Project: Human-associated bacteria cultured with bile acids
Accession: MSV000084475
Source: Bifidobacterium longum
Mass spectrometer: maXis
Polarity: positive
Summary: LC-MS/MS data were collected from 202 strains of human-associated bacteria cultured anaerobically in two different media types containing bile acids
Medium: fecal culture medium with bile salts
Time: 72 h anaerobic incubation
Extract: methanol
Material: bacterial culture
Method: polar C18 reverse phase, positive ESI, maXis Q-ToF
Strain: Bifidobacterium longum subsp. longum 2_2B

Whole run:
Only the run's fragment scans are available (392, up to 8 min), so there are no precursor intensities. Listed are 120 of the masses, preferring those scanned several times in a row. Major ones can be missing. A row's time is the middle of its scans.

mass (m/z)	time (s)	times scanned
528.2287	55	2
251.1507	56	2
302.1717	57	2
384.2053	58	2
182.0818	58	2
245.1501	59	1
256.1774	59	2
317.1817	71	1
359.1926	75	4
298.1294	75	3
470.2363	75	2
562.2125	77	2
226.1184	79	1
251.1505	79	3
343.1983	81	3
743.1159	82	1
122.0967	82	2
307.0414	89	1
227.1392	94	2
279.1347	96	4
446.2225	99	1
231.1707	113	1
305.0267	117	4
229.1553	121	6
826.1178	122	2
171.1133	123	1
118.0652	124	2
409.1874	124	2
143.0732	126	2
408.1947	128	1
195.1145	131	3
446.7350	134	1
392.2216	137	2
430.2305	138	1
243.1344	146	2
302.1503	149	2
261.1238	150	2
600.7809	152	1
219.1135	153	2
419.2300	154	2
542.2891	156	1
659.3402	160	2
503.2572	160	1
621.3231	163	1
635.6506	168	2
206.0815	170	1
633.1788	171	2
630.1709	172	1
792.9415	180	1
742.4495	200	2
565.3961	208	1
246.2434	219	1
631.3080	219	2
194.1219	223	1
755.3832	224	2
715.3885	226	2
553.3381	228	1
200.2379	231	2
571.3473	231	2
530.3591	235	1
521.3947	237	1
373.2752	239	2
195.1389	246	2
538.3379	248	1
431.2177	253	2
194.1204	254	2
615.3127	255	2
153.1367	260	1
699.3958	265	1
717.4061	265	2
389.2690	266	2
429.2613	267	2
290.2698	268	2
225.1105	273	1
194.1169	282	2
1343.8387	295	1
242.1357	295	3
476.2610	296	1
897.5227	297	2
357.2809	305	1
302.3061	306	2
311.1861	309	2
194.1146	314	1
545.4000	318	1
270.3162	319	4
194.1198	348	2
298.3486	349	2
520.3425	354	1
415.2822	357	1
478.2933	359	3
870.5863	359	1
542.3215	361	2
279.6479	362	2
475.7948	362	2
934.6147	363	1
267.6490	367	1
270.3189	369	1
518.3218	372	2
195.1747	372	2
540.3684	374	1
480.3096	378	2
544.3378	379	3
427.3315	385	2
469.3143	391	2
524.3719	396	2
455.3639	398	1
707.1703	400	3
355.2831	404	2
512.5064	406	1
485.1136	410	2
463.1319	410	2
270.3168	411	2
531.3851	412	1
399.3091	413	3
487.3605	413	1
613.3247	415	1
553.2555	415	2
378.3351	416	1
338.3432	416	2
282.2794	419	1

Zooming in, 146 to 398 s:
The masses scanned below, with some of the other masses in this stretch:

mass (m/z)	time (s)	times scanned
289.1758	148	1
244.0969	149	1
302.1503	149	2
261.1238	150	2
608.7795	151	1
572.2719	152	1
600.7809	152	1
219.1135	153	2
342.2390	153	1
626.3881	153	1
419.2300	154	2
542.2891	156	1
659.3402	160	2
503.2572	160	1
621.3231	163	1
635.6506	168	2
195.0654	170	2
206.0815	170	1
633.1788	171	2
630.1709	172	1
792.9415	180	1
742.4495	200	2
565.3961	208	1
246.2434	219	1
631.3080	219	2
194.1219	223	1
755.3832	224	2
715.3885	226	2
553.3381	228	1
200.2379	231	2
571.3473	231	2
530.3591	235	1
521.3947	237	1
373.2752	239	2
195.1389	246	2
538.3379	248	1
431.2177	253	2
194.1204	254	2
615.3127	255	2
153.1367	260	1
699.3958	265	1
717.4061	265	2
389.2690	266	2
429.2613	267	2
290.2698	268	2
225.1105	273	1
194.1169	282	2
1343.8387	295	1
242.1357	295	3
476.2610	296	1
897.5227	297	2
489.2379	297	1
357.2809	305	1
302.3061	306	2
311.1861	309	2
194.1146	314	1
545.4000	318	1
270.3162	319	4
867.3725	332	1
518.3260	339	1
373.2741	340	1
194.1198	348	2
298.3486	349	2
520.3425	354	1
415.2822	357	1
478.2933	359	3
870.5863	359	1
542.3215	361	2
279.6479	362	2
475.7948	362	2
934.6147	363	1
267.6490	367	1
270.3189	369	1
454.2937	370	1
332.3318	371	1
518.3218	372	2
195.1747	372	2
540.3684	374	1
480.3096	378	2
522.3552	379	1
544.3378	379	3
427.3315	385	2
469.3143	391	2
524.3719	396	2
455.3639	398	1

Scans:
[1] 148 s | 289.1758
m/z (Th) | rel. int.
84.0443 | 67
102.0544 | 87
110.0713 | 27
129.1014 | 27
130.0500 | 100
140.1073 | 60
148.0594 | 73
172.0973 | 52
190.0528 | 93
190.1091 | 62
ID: C13H25N2O5+; most likely C13H24N2O5 as [M+H]+. No structure assigned. (p = 0.75). Likely class: Carboxylic acids and derivatives.
Peaks:
  84.0443: C4H6NO+
  102.0544: C4H8NO2+
  129.1014: C6H13N2O+
  130.0500: C5H8NO3+
  140.1073: C8H14NO+
  148.0594: C5H10NO4+
  172.0973: C8H14NO3+
  190.1091: C11H14N2O+•

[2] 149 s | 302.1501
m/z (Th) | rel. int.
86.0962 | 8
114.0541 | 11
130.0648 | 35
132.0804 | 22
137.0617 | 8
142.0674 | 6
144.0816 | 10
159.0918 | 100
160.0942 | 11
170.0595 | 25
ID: [M+H]+ of C16H19N3O3; probably trp-pro, NC(Cc1c[nH]c2ccccc12)C(=O)N1CCCC1C(=O)O or a near isomer. (p = 0.81).
Peaks:
  86.0962: C5H12N+
  114.0541: C5H8NO2+
  130.0648: C9H8N+
  132.0804: C9H10N+
  144.0816: C10H10N+
  159.0918: C10H11N2+
  170.0595: C11H8NO+

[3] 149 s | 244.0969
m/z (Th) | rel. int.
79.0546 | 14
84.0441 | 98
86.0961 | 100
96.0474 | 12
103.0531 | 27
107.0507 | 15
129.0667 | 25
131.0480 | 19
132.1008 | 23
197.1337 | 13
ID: Ion formula probably C14H14NO3+.

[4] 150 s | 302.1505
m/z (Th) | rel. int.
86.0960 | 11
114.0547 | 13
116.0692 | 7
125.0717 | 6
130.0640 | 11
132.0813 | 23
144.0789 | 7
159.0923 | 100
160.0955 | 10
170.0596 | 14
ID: [M+H]+ of C16H19N3O3; probably trp-pro, NC(Cc1c[nH]c2ccccc12)C(=O)N1CCCC1C(=O)O or a near isomer. (p = 0.82). Likely class: Carboxylic acids and derivatives.
Peaks:
  86.0960: C5H12N+
  114.0547: C5H8NO2+
  125.0717: C6H9N2O+
  132.0813: C9H10N+
  159.0923: C10H11N2+
  170.0596: C11H8NO+

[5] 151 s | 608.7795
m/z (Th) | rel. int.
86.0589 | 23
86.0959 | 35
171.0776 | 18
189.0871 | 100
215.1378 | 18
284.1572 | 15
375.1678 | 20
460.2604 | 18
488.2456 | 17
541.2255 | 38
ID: Small ions: 86.0959 C5H12N+.

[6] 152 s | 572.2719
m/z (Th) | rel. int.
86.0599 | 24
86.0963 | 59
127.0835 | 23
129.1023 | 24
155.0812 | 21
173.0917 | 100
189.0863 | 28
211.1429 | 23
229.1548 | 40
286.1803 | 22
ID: Small ions: 173.0917 C7H13N2O3+, 129.1023 C6H13N2O+, 86.0963 C5H12N+, 86.0599 C4H8NO+.

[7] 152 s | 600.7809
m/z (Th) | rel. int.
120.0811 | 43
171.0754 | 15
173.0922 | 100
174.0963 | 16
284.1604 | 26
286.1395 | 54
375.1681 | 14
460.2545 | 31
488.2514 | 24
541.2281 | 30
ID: Small ions: 120.0811 C8H10N+.

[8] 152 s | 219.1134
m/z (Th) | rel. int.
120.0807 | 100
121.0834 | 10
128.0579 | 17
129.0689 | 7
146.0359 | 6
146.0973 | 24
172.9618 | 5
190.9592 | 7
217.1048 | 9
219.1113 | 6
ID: C12H15N2O2+; most likely C12H14N2O2 as [M+H]+. No structure assigned. (p = 0.80).
Peaks:
  120.0807: C8H10N+
  129.0689: C10H9+

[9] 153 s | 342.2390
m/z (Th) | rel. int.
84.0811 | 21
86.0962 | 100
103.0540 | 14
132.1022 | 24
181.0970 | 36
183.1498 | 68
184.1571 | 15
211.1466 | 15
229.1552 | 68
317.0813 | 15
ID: C17H32N3O4+; most likely C17H31N3O4 as [M+H]+. No structure assigned. (p = 0.76).
Peaks:
  84.0811: C5H10N+
  86.0962: C5H12N+
  103.0540: C8H7+
  132.1022: C6H14NO2+
  181.0970: C9H13N2O2+
  183.1498: C10H19N2O+
  229.1552: C11H21N2O3+
Structure candidates for C17H31N3O4 [M+H]+, most likely first:
  5% Leu-Pro-Ile, CCC(C)C(NC(=O)C1CCCN1C(=O)C(N)CC(C)C)C(=O)O
  5% diprotin A, CCC(C)C(N)C(=O)N1CCCC1C(=O)NC(C(=O)O)C(C)CC
  4% Leu-Pro-Leu, CC(C)CC(N)C(=O)N1CCCC1C(=O)NC(CC(C)C)C(=O)O
  86% something else

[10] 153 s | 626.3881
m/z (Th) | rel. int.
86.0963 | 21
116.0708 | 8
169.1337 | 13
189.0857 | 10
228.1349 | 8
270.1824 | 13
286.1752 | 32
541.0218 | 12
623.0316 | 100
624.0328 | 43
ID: Small ions: 169.1337 C9H17N2O+, 116.0708 C5H10NO2+, 86.0963 C5H12N+.

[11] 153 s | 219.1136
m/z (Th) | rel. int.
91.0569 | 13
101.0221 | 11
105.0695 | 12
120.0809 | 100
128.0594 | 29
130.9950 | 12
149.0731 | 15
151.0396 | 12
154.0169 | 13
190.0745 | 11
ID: Ion formula probably C12H15N2O2+.

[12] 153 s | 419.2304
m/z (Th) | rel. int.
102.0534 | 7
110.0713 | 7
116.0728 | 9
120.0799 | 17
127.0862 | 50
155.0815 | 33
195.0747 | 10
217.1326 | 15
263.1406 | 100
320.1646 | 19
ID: C21H31N4O5+; most likely C21H30N4O5 as [M+H]+. No structure assigned. (p = 0.93). Likely class: Polypeptides.
Peaks:
  110.0713: C5H8N3+
  120.0799: C8H10N+
  127.0862: C6H11N2O+
  155.0815: C7H11N2O2+
  217.1326: C13H17N2O+
  320.1646: C19H20N4O+•
Structure candidates for C21H30N4O5 [M+H]+, most likely first:
  22% CC(C)C(N)C(=O)NCC(=O)N1CCCC1C(=O)NC(Cc1ccccc1)C(=O)O (in silico)
  78% something else

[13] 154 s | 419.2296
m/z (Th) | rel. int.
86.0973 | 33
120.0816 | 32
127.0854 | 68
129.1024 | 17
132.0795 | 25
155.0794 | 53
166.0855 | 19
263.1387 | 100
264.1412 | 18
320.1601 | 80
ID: Ion formula probably C21H31N4O5+. (p = 0.57).
Peaks:
  86.0973: C5H12N+
  120.0816: C8H10N+
  129.1024: C6H13N2O+
  166.0855: C9H12NO2+
  263.1387: C14H19N2O3+
  320.1601: C16H22N3O4+

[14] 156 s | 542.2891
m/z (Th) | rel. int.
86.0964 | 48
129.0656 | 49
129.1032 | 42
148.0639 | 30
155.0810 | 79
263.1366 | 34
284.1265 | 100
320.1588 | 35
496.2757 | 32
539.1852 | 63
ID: Small ions: 129.0656 C5H9N2O2+, 86.0964 C5H12N+.

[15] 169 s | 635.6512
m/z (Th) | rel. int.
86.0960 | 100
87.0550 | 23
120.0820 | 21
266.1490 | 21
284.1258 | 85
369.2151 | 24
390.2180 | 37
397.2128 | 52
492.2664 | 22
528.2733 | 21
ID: Small ions: 87.0550 C3H7N2O+, 86.0960 C5H12N+.

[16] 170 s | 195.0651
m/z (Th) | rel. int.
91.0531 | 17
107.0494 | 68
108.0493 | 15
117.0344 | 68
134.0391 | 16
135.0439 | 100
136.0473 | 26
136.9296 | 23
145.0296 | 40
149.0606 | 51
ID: The ion is C10H11O4+.

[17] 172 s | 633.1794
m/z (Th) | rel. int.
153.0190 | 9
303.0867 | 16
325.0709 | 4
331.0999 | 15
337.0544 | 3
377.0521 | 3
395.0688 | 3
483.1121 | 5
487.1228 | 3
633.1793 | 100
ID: [M+Na]+ of C28H34O15; probably Hesperidin, COc1ccc(C2CC(=O)c3c(O)cc(OC4OC(COC5OC(C)C(O)C(O)C5O)C(O)C(O)C4O)cc3O2)cc1O or a near isomer. (p = 0.87).
Peaks:
  153.0190: C7H5O4+
  303.0867: C16H15O6+
  325.0709: C18H13O6+
  331.0999: C12H20NaO9+
  633.1793: precursor
Structure candidates for C28H34O15 [M+Na]+, most likely first:
  30% Hesperidin, COc1ccc(C2CC(=O)c3c(O)cc(OC4OC(COC5OC(C)C(O)C(O)C5O)C(O)C(O)C4O)cc3O2)cc1O
  10% Neohesperidin, COc1ccc(C2CC(=O)c3c(O)cc(OC4OC(CO)C(O)C(O)C4OC4OC(C)C(O)C(O)C4O)cc3O2)cc1O
  4% COc1cc(C2CC(=O)c3c(O)cc(OC4OC(CO)C(O)C(O)C4OC4OC(C)C(O)C(O)C4O)cc3O2)ccc1O
  56% something else

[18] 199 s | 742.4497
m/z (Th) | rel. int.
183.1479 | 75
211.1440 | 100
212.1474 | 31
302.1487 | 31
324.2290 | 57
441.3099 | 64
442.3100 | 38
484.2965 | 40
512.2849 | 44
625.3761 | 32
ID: Tentatively CCC(C)C(NC(=O)C(NC(=O)C1CCCN1C(=O)C(Cc1ccccc1)NC(=O)C1CCCN1C(=O)CN)C(C)CC)C(=O)NC(C(=O)O)C(C)C or a related isomer (C38H59N7O8, [M+H]+). (p = 0.52).
Peaks:
  211.1440: C11H19N2O2+
  302.1487: C16H20N3O3+
  324.2290: C17H30N3O3+
  441.3099: C27H41N2O3+
  484.2965: C33H40O3+•
Structure candidates for C38H59N7O8 [M+H]+, most likely first:
  42% CCC(C)C(NC(=O)C(NC(=O)C1CCCN1C(=O)C(Cc1ccccc1)NC(=O)C1CCCN1C(=O)CN)C(C)CC)C(=O)NC(C(=O)O)C(C)C
  12% CCC(C)C(NC(=O)C1CCCN1C(=O)C(Cc1ccccc1)NC(=O)C1CCCN1C(=O)CN)C(=O)NC(CC(C)C)C(=O)NC(C(=O)O)C(C)C
  46% something else

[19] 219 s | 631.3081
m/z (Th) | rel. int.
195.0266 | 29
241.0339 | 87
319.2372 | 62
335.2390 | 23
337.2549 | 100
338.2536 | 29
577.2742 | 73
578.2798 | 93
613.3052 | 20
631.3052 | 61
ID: C30H51N2O8S2+; most likely C30H50N2O8S2 as [M+H]+. No structure assigned. (p = 0.86). Likely class: Steroids and steroid derivatives. A better scan would help confirm this.
Peaks:
  319.2372: C19H31N2O2+
  335.2390: C21H35OS+
  337.2549: C21H37OS+
  338.2536: C16H36NO6+
  577.2742: C30H45N2O5S2+
  578.2798: C27H48NO8S2+
  631.3052: precursor
Structure candidates for C30H50N2O8S2 [M+H]+, most likely first:
  19% CC(CCC(=O)NC(CSSCC(N)C(=O)O)C(=O)O)C1CCC2C3C(O)CC4CC(O)CCC4(C)C3CC(O)C12C (in silico)
  81% something else

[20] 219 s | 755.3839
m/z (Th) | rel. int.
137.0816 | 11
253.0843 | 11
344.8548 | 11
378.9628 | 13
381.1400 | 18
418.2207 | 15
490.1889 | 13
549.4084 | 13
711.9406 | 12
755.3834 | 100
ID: Ion formula probably C36H60NaO15+. Another ion of the same compound would help confirm this.

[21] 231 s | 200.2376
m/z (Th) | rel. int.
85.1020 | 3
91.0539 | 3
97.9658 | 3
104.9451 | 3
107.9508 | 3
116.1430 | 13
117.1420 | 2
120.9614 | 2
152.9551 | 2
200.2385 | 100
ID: Ion formula probably C13H30N+.

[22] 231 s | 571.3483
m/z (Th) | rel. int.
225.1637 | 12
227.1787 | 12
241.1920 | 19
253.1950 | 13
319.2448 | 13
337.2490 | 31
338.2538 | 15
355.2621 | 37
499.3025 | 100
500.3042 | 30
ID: Ion formula probably C30H51O10+. This spectrum alone may not be enough to confirm it.

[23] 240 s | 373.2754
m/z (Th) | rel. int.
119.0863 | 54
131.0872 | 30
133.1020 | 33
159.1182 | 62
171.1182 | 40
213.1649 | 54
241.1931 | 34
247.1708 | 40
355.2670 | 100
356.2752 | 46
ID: Ion formula probably C24H37O3+.

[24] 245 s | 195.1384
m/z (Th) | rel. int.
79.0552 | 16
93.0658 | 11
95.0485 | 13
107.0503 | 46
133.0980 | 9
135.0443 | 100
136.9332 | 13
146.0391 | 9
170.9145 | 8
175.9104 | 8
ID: Ion formula probably C12H19O2+. Much of the strong signal is not assigned to this ion.

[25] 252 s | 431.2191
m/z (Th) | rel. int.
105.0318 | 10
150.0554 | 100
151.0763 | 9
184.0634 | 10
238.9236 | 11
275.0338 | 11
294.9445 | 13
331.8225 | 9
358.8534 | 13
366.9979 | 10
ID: Ion formula probably C23H31N2O6+. A better scan would help confirm this. (p = 0.78).
Peaks:
  150.0554: C8H8NO2+
  184.0634: C11H8N2O+•

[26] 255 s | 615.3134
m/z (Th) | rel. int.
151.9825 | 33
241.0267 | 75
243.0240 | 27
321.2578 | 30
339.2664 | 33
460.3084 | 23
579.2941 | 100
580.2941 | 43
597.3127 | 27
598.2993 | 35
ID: C30H51N2O7S2+; most likely C30H50N2O7S2 as [M+H]+. No structure assigned. A better scan would help confirm this. (p = 0.85).
Peaks:
  241.0267: C9H9N2O4S+
  339.2664: C24H35O+
  579.2941: C30H47N2O5S2+
Structure candidates for C30H50N2O7S2 [M+H]+, most likely first:
  19% CC(CCC(=O)NC(CSSCC(N)C(=O)O)C(=O)O)C1CCC2C3CCC4CC(O)CCC4(C)C3CC(O)C12C (in silico)
  81% something else

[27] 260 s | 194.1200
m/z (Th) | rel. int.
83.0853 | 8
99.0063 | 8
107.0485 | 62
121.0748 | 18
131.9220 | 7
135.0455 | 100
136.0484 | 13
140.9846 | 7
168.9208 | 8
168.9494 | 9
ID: Neutral losses: C3H9N to 135.0455.

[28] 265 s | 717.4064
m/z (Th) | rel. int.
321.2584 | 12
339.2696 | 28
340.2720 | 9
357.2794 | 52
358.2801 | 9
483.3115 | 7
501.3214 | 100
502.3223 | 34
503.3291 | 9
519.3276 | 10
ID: C36H61O14+; most likely C36H60O14 as [M+H]+. No structure assigned.

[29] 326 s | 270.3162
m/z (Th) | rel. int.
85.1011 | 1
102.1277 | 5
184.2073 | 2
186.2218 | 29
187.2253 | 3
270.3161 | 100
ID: The ion is C18H40N+. (p = 1.00). Likely class: Organonitrogen compounds.
Peaks:
  102.1277: C6H16N+
  186.2218: C12H28N+
  270.3161: precursor

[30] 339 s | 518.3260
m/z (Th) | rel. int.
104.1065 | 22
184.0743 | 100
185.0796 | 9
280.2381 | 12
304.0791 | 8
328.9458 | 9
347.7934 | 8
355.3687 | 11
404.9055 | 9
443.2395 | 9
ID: Lipid: LPC 18:3 (C26H48NO7P, [M+H]+).
Peaks:
  104.1065: C5H14NO+
  184.0743: C5H15NO4P+

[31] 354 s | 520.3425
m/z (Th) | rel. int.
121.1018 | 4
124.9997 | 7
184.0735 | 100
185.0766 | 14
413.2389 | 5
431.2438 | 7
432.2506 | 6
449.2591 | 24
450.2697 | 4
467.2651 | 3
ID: Lipid: LPC 18:2 (C26H50NO7P, [M+H]+).
Peaks:
  124.9997: C2H6O4P+
  184.0735: C5H15NO4P+
  432.2506: C21H39NO6P+

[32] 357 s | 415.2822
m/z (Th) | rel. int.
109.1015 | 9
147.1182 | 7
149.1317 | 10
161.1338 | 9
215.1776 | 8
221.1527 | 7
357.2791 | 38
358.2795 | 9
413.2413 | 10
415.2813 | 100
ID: Formula C24H40O4, ion [M+Na]+. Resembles ChenoDeoxyCholic acid (CC(CCC(=O)O)C1CCC2C3C(O)CC4CC(O)CCC4(C)C3CCC12C) but not peak for peak; possibly an isomer. The isomer Deoxycholic acid (CC(CCC(=O)O)C1CCC2C3CCC4CC(O)CCC4(C)C3CC(O)C12C) fits about as well.
Peaks:
  109.1015: C8H13+
  149.1317: C11H17+
  221.1527: C14H21O2+
  357.2791: C24H37O2+
  415.2813: precursor

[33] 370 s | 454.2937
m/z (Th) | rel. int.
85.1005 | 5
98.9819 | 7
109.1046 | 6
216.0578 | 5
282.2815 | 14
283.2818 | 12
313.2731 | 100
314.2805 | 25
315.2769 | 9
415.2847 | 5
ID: Level 3: LPE 16:0 | C21H44NO7P | [M+H]+.
Peaks:
  85.1005: C6H13+
  313.2731: C19H37O3+

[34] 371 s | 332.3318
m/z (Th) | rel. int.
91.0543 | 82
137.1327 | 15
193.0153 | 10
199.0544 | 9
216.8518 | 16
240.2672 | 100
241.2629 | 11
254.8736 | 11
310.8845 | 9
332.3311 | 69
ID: Benzyl-dimethyl-tetradecylammonium, CCCCCCCCCCCCCC[N+](C)(C)Cc1ccccc1 or a close isomer (C23H42N, [M]+). (p = 0.98). Likely class: Benzene and substituted derivatives.
Peaks:
  91.0543: C7H7+
  137.1327: C10H17+
  240.2672: C16H34N+
  332.3311: precursor
Structure candidates for C23H42N [M]+, most likely first:
  42% Benzyl-dimethyl-tetradecylammonium, CCCCCCCCCCCCCC[N+](C)(C)Cc1ccccc1
  58% something else

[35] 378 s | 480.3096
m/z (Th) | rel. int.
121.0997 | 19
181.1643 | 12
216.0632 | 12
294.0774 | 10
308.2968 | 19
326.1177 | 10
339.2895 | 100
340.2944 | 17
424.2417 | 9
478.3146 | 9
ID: The ion is C23H47NO7P+. (p = 0.99).
Peaks:
  216.0632: C5H15NO6P+
  339.2895: C21H39O3+

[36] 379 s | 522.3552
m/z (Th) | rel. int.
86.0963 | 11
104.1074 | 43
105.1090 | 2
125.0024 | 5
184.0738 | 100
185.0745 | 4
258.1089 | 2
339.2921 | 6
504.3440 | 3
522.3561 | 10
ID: Lipid: LPC 18:1 (C26H52NO7P, [M+H]+).
Peaks:
  86.0963: C5H12N+
  104.1074: C5H14NO+
  184.0738: C5H15NO4P+
  522.3561: precursor

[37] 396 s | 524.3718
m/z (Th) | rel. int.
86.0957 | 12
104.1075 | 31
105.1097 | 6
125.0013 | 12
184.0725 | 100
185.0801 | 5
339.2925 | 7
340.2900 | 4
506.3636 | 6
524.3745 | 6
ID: LPC 18:0, C26H54NO7P, [M+H]+; lysophosphatidylcholine by its class-specific fragments.
Peaks:
  86.0957: C5H12N+
  104.1075: C5H14NO+
  184.0725: C5H15NO4P+
  185.0801: C9H13O4+
  524.3745: precursor

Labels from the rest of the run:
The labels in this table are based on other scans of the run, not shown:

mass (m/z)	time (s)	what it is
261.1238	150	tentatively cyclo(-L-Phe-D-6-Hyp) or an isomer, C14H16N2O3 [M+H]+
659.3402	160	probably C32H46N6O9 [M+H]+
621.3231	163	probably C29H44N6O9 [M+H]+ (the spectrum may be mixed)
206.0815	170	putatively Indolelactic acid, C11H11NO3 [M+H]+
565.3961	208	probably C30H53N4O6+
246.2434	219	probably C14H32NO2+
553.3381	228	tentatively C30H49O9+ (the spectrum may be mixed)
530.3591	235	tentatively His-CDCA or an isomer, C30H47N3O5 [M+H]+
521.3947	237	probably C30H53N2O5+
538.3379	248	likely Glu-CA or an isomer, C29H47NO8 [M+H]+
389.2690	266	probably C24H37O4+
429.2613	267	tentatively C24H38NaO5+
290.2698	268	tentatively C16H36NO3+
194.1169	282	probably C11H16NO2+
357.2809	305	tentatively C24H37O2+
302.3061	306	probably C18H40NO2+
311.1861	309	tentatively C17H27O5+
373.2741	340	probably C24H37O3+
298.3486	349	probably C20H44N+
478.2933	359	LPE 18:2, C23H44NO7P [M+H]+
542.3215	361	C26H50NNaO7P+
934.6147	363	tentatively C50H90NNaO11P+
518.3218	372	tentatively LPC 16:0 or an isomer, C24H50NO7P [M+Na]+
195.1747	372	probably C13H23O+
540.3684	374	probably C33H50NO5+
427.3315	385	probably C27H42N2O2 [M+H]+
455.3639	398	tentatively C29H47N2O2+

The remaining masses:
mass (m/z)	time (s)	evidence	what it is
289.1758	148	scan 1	probably C13H24N2O5 [M+H]+
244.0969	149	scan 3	tentatively C14H14NO3+
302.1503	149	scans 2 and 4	likely trp-pro or an isomer, C16H19N3O3 [M+H]+
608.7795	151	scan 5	unassigned
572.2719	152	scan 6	unassigned
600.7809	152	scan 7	unassigned
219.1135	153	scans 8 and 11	probably C12H14N2O2 [M+H]+
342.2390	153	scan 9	probably C17H31N3O4 [M+H]+
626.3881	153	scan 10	unassigned
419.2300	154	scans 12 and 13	probably C21H30N4O5 [M+H]+
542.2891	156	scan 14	unassigned
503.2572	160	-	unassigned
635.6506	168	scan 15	unassigned
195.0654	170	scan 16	probably C10H11O4+
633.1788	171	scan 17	likely Hesperidin or an isomer, C28H34O15 [M+Na]+
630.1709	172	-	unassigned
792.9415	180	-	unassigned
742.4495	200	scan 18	tentatively CCC(C)C(NC(=O)C(NC(=O)C1CCCN1C(=O)C(Cc1ccccc1)NC(=O)C1CCCN1C(=O)CN)C(C)CC)C(=O)NC(C(=O)O)C(C)C or an isomer, C38H59N7O8 [M+H]+
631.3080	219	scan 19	probably C30H50N2O8S2 [M+H]+
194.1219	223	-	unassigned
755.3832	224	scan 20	tentatively C36H60NaO15+
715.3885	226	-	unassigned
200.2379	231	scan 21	tentatively C13H30N+
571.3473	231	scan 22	tentatively C30H51O10+
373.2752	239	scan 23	tentatively C24H37O3+
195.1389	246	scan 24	tentatively C12H19O2+ (the spectrum may be mixed)
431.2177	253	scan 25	tentatively C23H31N2O6+
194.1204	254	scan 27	unassigned
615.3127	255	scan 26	probably C30H50N2O7S2 [M+H]+
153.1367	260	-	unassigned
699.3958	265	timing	probably [M+H-H2O]+ of the molecule that gives 717.4061 (C36H60O14)
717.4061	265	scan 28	probably C36H60O14 [M+H]+
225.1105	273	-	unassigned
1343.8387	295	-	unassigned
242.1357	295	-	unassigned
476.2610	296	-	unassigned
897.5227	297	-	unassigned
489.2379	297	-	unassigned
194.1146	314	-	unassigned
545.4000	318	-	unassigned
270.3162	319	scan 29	C18H40N+
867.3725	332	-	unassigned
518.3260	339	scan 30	LPC 18:3, C26H48NO7P [M+H]+
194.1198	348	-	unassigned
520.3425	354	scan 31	LPC 18:2, C26H50NO7P [M+H]+
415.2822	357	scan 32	tentatively ChenoDeoxyCholic acid or an isomer, C24H40O4 [M+Na]+
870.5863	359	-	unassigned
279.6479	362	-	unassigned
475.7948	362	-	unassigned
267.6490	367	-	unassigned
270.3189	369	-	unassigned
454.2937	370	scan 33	LPE 16:0, C21H44NO7P [M+H]+
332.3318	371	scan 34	Benzyl-dimethyl-tetradecylammonium or an isomer, C23H42N [M]+, usually a lab contaminant
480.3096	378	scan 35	C23H47NO7P+
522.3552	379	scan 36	LPC 18:1, C26H52NO7P [M+H]+
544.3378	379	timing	probably [M+Na]+ of the molecule that gives 522.3552 (LPC 18:1)
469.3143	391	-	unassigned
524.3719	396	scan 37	LPC 18:0, C26H54NO7P [M+H]+

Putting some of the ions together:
- At 265 s, 2 masses probably come from one molecule, C36H60O14: 717.4061 [M+H]+ and 699.3958 [M+H-H2O]+.
- At 379 s, 2 masses probably come from one molecule, LPC 18:1 (C26H52NO7P): 522.3552 [M+H]+ and 544.3378 [M+Na]+.